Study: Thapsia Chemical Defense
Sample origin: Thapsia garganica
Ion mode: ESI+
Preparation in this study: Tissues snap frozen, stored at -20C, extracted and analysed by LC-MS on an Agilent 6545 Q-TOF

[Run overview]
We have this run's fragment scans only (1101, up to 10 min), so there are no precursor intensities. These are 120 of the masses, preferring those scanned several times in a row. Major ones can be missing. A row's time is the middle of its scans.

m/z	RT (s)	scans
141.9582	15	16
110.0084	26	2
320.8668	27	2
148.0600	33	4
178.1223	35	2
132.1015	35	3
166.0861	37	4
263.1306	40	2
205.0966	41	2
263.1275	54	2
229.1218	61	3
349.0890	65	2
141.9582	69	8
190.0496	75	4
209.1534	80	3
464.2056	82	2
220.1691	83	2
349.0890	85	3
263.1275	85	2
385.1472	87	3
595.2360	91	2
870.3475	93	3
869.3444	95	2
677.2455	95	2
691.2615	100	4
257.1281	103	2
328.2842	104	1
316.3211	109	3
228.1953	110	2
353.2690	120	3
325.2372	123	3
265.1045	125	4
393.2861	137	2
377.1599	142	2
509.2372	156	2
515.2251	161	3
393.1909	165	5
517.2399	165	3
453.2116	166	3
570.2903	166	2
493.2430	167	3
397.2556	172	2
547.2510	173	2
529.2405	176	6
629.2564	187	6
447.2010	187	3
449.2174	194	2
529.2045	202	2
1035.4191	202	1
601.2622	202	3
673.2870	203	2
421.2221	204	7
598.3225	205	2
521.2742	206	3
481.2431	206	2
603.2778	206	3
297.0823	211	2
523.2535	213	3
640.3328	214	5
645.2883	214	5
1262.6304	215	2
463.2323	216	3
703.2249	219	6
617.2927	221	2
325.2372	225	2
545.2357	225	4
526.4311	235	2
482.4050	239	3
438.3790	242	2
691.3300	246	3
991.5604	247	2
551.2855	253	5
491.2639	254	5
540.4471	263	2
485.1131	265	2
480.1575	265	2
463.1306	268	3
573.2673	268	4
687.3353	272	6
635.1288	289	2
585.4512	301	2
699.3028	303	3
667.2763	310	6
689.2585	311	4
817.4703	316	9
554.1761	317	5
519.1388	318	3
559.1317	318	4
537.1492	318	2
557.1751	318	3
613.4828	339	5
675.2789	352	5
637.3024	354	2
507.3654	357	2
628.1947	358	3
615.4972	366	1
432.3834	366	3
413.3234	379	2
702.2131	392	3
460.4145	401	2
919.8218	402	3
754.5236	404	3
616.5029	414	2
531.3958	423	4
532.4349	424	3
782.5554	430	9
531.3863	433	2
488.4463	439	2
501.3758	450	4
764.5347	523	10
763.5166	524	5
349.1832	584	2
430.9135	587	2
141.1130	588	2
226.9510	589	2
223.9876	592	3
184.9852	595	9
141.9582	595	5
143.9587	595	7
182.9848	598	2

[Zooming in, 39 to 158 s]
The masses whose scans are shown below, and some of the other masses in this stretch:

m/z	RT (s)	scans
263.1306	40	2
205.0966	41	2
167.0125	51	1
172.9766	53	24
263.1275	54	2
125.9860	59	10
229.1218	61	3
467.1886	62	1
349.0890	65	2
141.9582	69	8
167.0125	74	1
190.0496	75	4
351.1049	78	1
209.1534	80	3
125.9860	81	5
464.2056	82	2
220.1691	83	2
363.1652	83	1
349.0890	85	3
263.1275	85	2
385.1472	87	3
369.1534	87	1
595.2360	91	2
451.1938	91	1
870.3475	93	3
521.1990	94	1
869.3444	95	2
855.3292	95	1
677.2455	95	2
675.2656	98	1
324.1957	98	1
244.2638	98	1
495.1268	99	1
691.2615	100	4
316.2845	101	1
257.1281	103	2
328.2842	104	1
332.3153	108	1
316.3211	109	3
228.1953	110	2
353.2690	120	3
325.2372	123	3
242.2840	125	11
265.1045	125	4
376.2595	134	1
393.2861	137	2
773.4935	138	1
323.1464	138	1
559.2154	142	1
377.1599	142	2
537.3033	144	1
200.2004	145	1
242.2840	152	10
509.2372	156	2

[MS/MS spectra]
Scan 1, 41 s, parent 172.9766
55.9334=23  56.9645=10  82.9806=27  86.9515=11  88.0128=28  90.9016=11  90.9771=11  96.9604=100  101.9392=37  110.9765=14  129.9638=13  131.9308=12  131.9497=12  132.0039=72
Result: Reads as inorganic or metal-containing ion. (p = 0.80)

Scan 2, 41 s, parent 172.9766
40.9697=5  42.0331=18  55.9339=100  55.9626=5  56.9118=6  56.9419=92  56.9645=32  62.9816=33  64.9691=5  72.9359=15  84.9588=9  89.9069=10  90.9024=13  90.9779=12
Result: Reads as inorganic or metal-containing ion. (p = 0.80)

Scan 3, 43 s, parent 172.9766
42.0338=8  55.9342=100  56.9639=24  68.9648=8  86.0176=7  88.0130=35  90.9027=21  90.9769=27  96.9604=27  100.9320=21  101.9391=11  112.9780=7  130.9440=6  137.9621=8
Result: Reads as inorganic or metal-containing ion. (p = 0.80)

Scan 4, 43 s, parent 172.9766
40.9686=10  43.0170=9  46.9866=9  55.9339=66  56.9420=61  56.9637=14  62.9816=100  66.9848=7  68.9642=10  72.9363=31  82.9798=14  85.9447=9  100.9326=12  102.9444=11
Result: Reads as inorganic or metal-containing ion. (p = 0.80)

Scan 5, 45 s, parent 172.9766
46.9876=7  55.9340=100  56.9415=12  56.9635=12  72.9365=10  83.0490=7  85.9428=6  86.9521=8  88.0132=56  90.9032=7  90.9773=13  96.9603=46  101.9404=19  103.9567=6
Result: Reads as inorganic or metal-containing ion. (p = 0.80)

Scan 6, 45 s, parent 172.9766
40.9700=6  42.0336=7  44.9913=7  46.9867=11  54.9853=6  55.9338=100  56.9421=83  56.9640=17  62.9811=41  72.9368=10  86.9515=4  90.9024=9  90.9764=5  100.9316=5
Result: Reads as inorganic or metal-containing ion. (p = 0.80)

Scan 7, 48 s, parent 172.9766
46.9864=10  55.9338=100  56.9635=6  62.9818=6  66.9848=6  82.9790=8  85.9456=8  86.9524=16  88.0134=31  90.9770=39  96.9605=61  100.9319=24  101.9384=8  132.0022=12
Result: Reads as inorganic or metal-containing ion. (p = 0.80)

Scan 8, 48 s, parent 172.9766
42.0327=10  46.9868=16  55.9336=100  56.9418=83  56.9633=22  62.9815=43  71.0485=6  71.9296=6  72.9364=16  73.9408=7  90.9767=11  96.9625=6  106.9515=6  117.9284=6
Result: Reads as inorganic or metal-containing ion. (p = 0.80)

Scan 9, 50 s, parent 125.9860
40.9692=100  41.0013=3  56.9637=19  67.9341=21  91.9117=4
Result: Reads as inorganic or metal-containing ion. (p = 0.80)

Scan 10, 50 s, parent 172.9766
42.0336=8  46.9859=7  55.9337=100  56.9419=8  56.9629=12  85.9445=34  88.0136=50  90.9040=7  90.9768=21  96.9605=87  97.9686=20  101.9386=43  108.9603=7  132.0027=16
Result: Reads as inorganic or metal-containing ion. (p = 0.80)

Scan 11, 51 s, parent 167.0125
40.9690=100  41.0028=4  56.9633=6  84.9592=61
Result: Reads as inorganic or metal-containing ion. (p = 0.80)

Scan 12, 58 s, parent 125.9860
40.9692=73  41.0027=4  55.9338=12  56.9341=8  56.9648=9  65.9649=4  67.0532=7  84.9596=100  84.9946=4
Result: Reads as inorganic or metal-containing ion. (p = 0.80)

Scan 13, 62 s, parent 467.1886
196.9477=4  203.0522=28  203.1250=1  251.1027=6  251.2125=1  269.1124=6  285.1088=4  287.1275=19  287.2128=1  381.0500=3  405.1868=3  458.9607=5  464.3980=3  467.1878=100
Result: Best ion formula, uncertain: C21H32NaO10+. This scan alone may not settle the call. (p = 0.80).
Peaks: 203.0522 C6H12NaO6+ | 269.1124 C15H18NaO3+ | 285.1088 C15H18NaO4+ | 405.1868 C20H30NaO7+ | 467.1878 C21H32NaO10+ (precursor)

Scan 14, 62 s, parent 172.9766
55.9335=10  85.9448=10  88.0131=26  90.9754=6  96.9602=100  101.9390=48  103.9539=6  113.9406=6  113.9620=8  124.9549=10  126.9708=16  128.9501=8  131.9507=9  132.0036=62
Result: Reads as inorganic or metal-containing ion. (p = 0.80)

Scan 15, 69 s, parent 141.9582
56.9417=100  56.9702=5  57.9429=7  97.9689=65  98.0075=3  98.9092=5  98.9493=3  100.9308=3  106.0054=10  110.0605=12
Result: Reads as inorganic or metal-containing ion. (p = 0.80)

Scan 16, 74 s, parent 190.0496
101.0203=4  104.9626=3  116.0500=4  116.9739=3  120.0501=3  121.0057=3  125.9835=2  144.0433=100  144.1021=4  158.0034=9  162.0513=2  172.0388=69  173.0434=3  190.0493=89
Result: C10H8NO3+; most likely C10H7NO3 as [M+H]+. No structure assigned. This scan alone may not settle the call. (p = 0.88).
Peaks: 116.0500 C8H6N+ | 144.0433 C9H6NO+ | 172.0388 C10H6NO2+ | 190.0493 C10H8NO3+ (precursor)
Candidates for C10H7NO3 [M+H]+, with the chance of each: 0.31 Kynurenic acid, O=C(O)c1cc(=O)c2ccccc2[nH]1 | 0.69 something else

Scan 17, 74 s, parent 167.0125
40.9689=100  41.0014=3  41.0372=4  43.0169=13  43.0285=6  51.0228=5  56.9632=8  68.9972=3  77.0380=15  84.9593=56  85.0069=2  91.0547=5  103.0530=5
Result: Reads as inorganic or metal-containing ion. (p = 0.80)

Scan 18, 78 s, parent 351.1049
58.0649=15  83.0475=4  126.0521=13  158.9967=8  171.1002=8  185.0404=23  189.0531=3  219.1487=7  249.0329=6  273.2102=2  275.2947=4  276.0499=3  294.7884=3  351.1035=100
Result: Precursor loses C6H10O5 to 189.0531. Fragments with one fitting formula: 58.0649 C3H8N+. Formula: undetermined. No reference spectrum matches.

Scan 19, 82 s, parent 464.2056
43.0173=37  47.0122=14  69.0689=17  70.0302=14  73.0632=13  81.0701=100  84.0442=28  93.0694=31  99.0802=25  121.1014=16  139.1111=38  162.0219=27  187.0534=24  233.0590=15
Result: C19H34N3O8S+; most likely C19H33N3O8S as [M+H]+. No structure assigned. This scan alone may not settle the call. (p = 0.71).
Peaks: 43.0173 C2H3O+ | 47.0122 CH3O2+ | 69.0689 C5H9+ | 81.0701 C6H9+ | 84.0442 C4H6NO+ | 93.0694 C7H9+ | 99.0802 C6H11O+ | 121.1014 C9H13+ | 139.1111 C9H15O+ | 162.0219 C5H8NO3S+
Candidates for C19H33N3O8S [M+H]+, with the chance of each: 0.16 GSHNA, CCCCCC1OC(O)CC1SCC(NC(=O)CCC(N)C(=O)O)C(=O)NCC(=O)O | 0.04 CCCCCC(=O)C(CCO)SCC(NC(=O)CCC(N)C(=O)O)C(=O)NCC(=O)O | 0.80 something else

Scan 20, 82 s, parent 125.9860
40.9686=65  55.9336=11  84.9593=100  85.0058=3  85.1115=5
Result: Reads as inorganic or metal-containing ion. (p = 0.80)

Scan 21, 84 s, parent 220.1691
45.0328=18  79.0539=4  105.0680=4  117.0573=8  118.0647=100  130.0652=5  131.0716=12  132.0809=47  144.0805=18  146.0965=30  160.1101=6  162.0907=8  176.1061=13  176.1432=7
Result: C14H22NO+; most likely C14H21NO as [M+H]+. No structure assigned. (p = 0.73).
Peaks: 45.0328 C2H5O+ | 118.0647 C8H8N+ | 131.0716 C9H9N+• | 132.0809 C9H10N+ | 146.0965 C10H12N+ | 162.0907 C10H12NO+ | 176.1061 C11H14NO+ | 176.1432 C12H18N+

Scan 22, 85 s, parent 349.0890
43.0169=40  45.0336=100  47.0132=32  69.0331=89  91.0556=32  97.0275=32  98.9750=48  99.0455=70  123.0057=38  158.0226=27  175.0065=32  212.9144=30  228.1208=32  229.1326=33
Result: Ion formula C15H18NaO8+; adduct and structure open. This scan alone may not settle the call.

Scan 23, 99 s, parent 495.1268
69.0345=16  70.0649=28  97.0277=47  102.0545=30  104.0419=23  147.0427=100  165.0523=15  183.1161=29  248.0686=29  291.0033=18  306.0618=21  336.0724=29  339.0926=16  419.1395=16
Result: Fragments with one fitting formula: 102.0545 C4H8NO2+, 70.0649 C4H8N+, 69.0345 C4H5O+. Formula: undetermined. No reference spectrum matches.

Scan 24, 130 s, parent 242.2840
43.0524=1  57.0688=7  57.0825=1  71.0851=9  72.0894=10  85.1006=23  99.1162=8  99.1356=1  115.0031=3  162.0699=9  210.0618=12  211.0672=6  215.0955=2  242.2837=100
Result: Ion formula C16H36N+; adduct and structure open. (p = 1.00). Likely class: Organonitrogen compounds.
Peaks: 57.0688 C4H9+ | 71.0851 C5H11+ | 85.1006 C6H13+ | 99.1162 C7H15+ | 242.2837 C16H36N+ (precursor)

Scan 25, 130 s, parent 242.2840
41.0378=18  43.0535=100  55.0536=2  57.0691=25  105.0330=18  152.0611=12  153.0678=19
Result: Ion formula C16H36N+; adduct and structure open. (p = 1.00).
Peaks: 41.0378 C3H5+ | 43.0535 C3H7+ | 57.0691 C4H9+

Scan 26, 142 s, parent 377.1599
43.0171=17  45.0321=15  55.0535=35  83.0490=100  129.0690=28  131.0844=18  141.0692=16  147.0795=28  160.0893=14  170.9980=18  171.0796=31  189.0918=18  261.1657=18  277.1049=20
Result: C20H25O7+; most likely C20H24O7 as [M+H]+. No structure assigned. (p = 0.92).
Peaks: 43.0171 C2H3O+ | 55.0535 C4H7+ | 83.0490 C5H7O+ | 129.0690 C10H9+ | 131.0844 C10H11+ | 141.0692 C11H9+ | 147.0795 C10H11O+ | 171.0796 C12H11O+ | 189.0918 C12H13O2+ | 277.1049 C15H17O5+

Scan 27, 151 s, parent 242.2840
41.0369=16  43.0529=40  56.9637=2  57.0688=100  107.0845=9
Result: Ion formula C16H36N+; adduct and structure open. (p = 1.00).
Peaks: 43.0529 C3H7+ | 57.0688 C4H9+

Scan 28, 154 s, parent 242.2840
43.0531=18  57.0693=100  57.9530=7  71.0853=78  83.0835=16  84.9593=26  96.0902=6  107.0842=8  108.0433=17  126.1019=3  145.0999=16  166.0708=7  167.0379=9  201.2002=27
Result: Ion formula C16H36N+; adduct and structure open. (p = 1.00). Likely class: Organonitrogen compounds.
Peaks: 43.0531 C3H7+ | 57.0693 C4H9+ | 71.0853 C5H11+

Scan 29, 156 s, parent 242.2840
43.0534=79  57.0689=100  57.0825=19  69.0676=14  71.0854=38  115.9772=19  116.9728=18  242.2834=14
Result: Ion formula C16H36N+; adduct and structure open. (p = 1.00).
Peaks: 43.0534 C3H7+ | 57.0689 C4H9+ | 71.0854 C5H11+ | 242.2834 C16H36N+ (precursor)

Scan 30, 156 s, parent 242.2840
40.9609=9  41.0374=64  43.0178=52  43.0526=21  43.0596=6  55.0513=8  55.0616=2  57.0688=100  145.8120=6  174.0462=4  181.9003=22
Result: Ion formula C16H36N+; adduct and structure open. (p = 1.00). Likely class: Organonitrogen compounds.
Peaks: 41.0374 C3H5+ | 57.0688 C4H9+

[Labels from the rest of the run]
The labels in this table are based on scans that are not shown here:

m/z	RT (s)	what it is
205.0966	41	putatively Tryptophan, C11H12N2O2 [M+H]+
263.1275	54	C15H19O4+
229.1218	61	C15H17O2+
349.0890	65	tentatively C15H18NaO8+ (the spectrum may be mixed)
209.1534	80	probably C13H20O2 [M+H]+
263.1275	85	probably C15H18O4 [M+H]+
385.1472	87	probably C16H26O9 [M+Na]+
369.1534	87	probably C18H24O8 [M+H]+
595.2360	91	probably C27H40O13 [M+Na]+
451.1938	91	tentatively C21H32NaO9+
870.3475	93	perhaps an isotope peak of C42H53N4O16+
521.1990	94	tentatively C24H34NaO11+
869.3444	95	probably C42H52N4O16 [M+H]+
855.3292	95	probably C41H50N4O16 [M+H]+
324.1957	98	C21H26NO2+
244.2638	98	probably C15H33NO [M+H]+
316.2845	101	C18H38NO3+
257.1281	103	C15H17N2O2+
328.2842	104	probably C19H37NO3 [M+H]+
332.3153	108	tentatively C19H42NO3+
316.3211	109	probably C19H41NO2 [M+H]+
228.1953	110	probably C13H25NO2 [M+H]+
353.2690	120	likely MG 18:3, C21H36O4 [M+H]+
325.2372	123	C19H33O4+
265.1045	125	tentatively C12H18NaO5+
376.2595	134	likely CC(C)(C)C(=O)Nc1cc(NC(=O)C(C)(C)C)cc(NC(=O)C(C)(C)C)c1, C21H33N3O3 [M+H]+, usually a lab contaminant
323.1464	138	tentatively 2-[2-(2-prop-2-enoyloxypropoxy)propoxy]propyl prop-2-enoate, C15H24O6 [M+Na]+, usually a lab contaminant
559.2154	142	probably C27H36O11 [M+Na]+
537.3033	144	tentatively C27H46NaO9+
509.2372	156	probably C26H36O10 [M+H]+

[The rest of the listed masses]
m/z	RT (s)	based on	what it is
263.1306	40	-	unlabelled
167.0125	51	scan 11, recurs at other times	probably an inorganic or metal-containing ion (perhaps background, or a peak's tail)
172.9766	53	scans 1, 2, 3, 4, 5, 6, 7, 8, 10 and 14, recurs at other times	probably an inorganic or metal-containing ion (perhaps background, or a peak's tail)
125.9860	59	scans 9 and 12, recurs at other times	probably an inorganic or metal-containing ion (perhaps background, or a peak's tail)
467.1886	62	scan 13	tentatively C21H32NaO10+
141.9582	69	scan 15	probably an inorganic or metal-containing ion
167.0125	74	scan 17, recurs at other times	probably an inorganic or metal-containing ion (perhaps background, or a peak's tail)
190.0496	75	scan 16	probably C10H7NO3 [M+H]+
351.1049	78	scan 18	unlabelled
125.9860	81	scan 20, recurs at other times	probably an inorganic or metal-containing ion (perhaps background, or a peak's tail)
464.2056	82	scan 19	probably C19H33N3O8S [M+H]+
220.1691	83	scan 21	probably C14H21NO [M+H]+
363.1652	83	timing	probably [M+H]+ of the molecule that gives 385.1472 (C16H26O9)
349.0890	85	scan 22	probably C15H18NaO8+
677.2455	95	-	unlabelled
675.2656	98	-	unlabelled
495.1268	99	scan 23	unlabelled
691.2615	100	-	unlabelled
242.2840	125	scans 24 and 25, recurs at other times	C16H36N+ (perhaps background, or a peak's tail)
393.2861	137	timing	probably [M+NH4]+ of the molecule that gives 376.2595 (C21H33N3O3), usually a lab contaminant
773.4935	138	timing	probably [2M+Na]+ of the molecule that gives 376.2595 (C21H33N3O3), usually a lab contaminant
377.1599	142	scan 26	probably C20H24O7 [M+H]+
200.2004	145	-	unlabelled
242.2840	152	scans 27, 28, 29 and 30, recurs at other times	C16H36N+ (perhaps background, or a peak's tail)

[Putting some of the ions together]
- At 87 s, 2 masses probably come from one molecule, C16H26O9: 385.1472 [M+Na]+ and 363.1652 [M+H]+.
- At 134 s, 3 masses probably come from one molecule, likely CC(C)(C)C(=O)Nc1cc(NC(=O)C(C)(C)C)cc(NC(=O)C(C)(C)C)c1 (C21H33N3O3), usually a lab contaminant: 376.2595 [M+H]+, 393.2861 [M+NH4]+ and 773.4935 [2M+Na]+.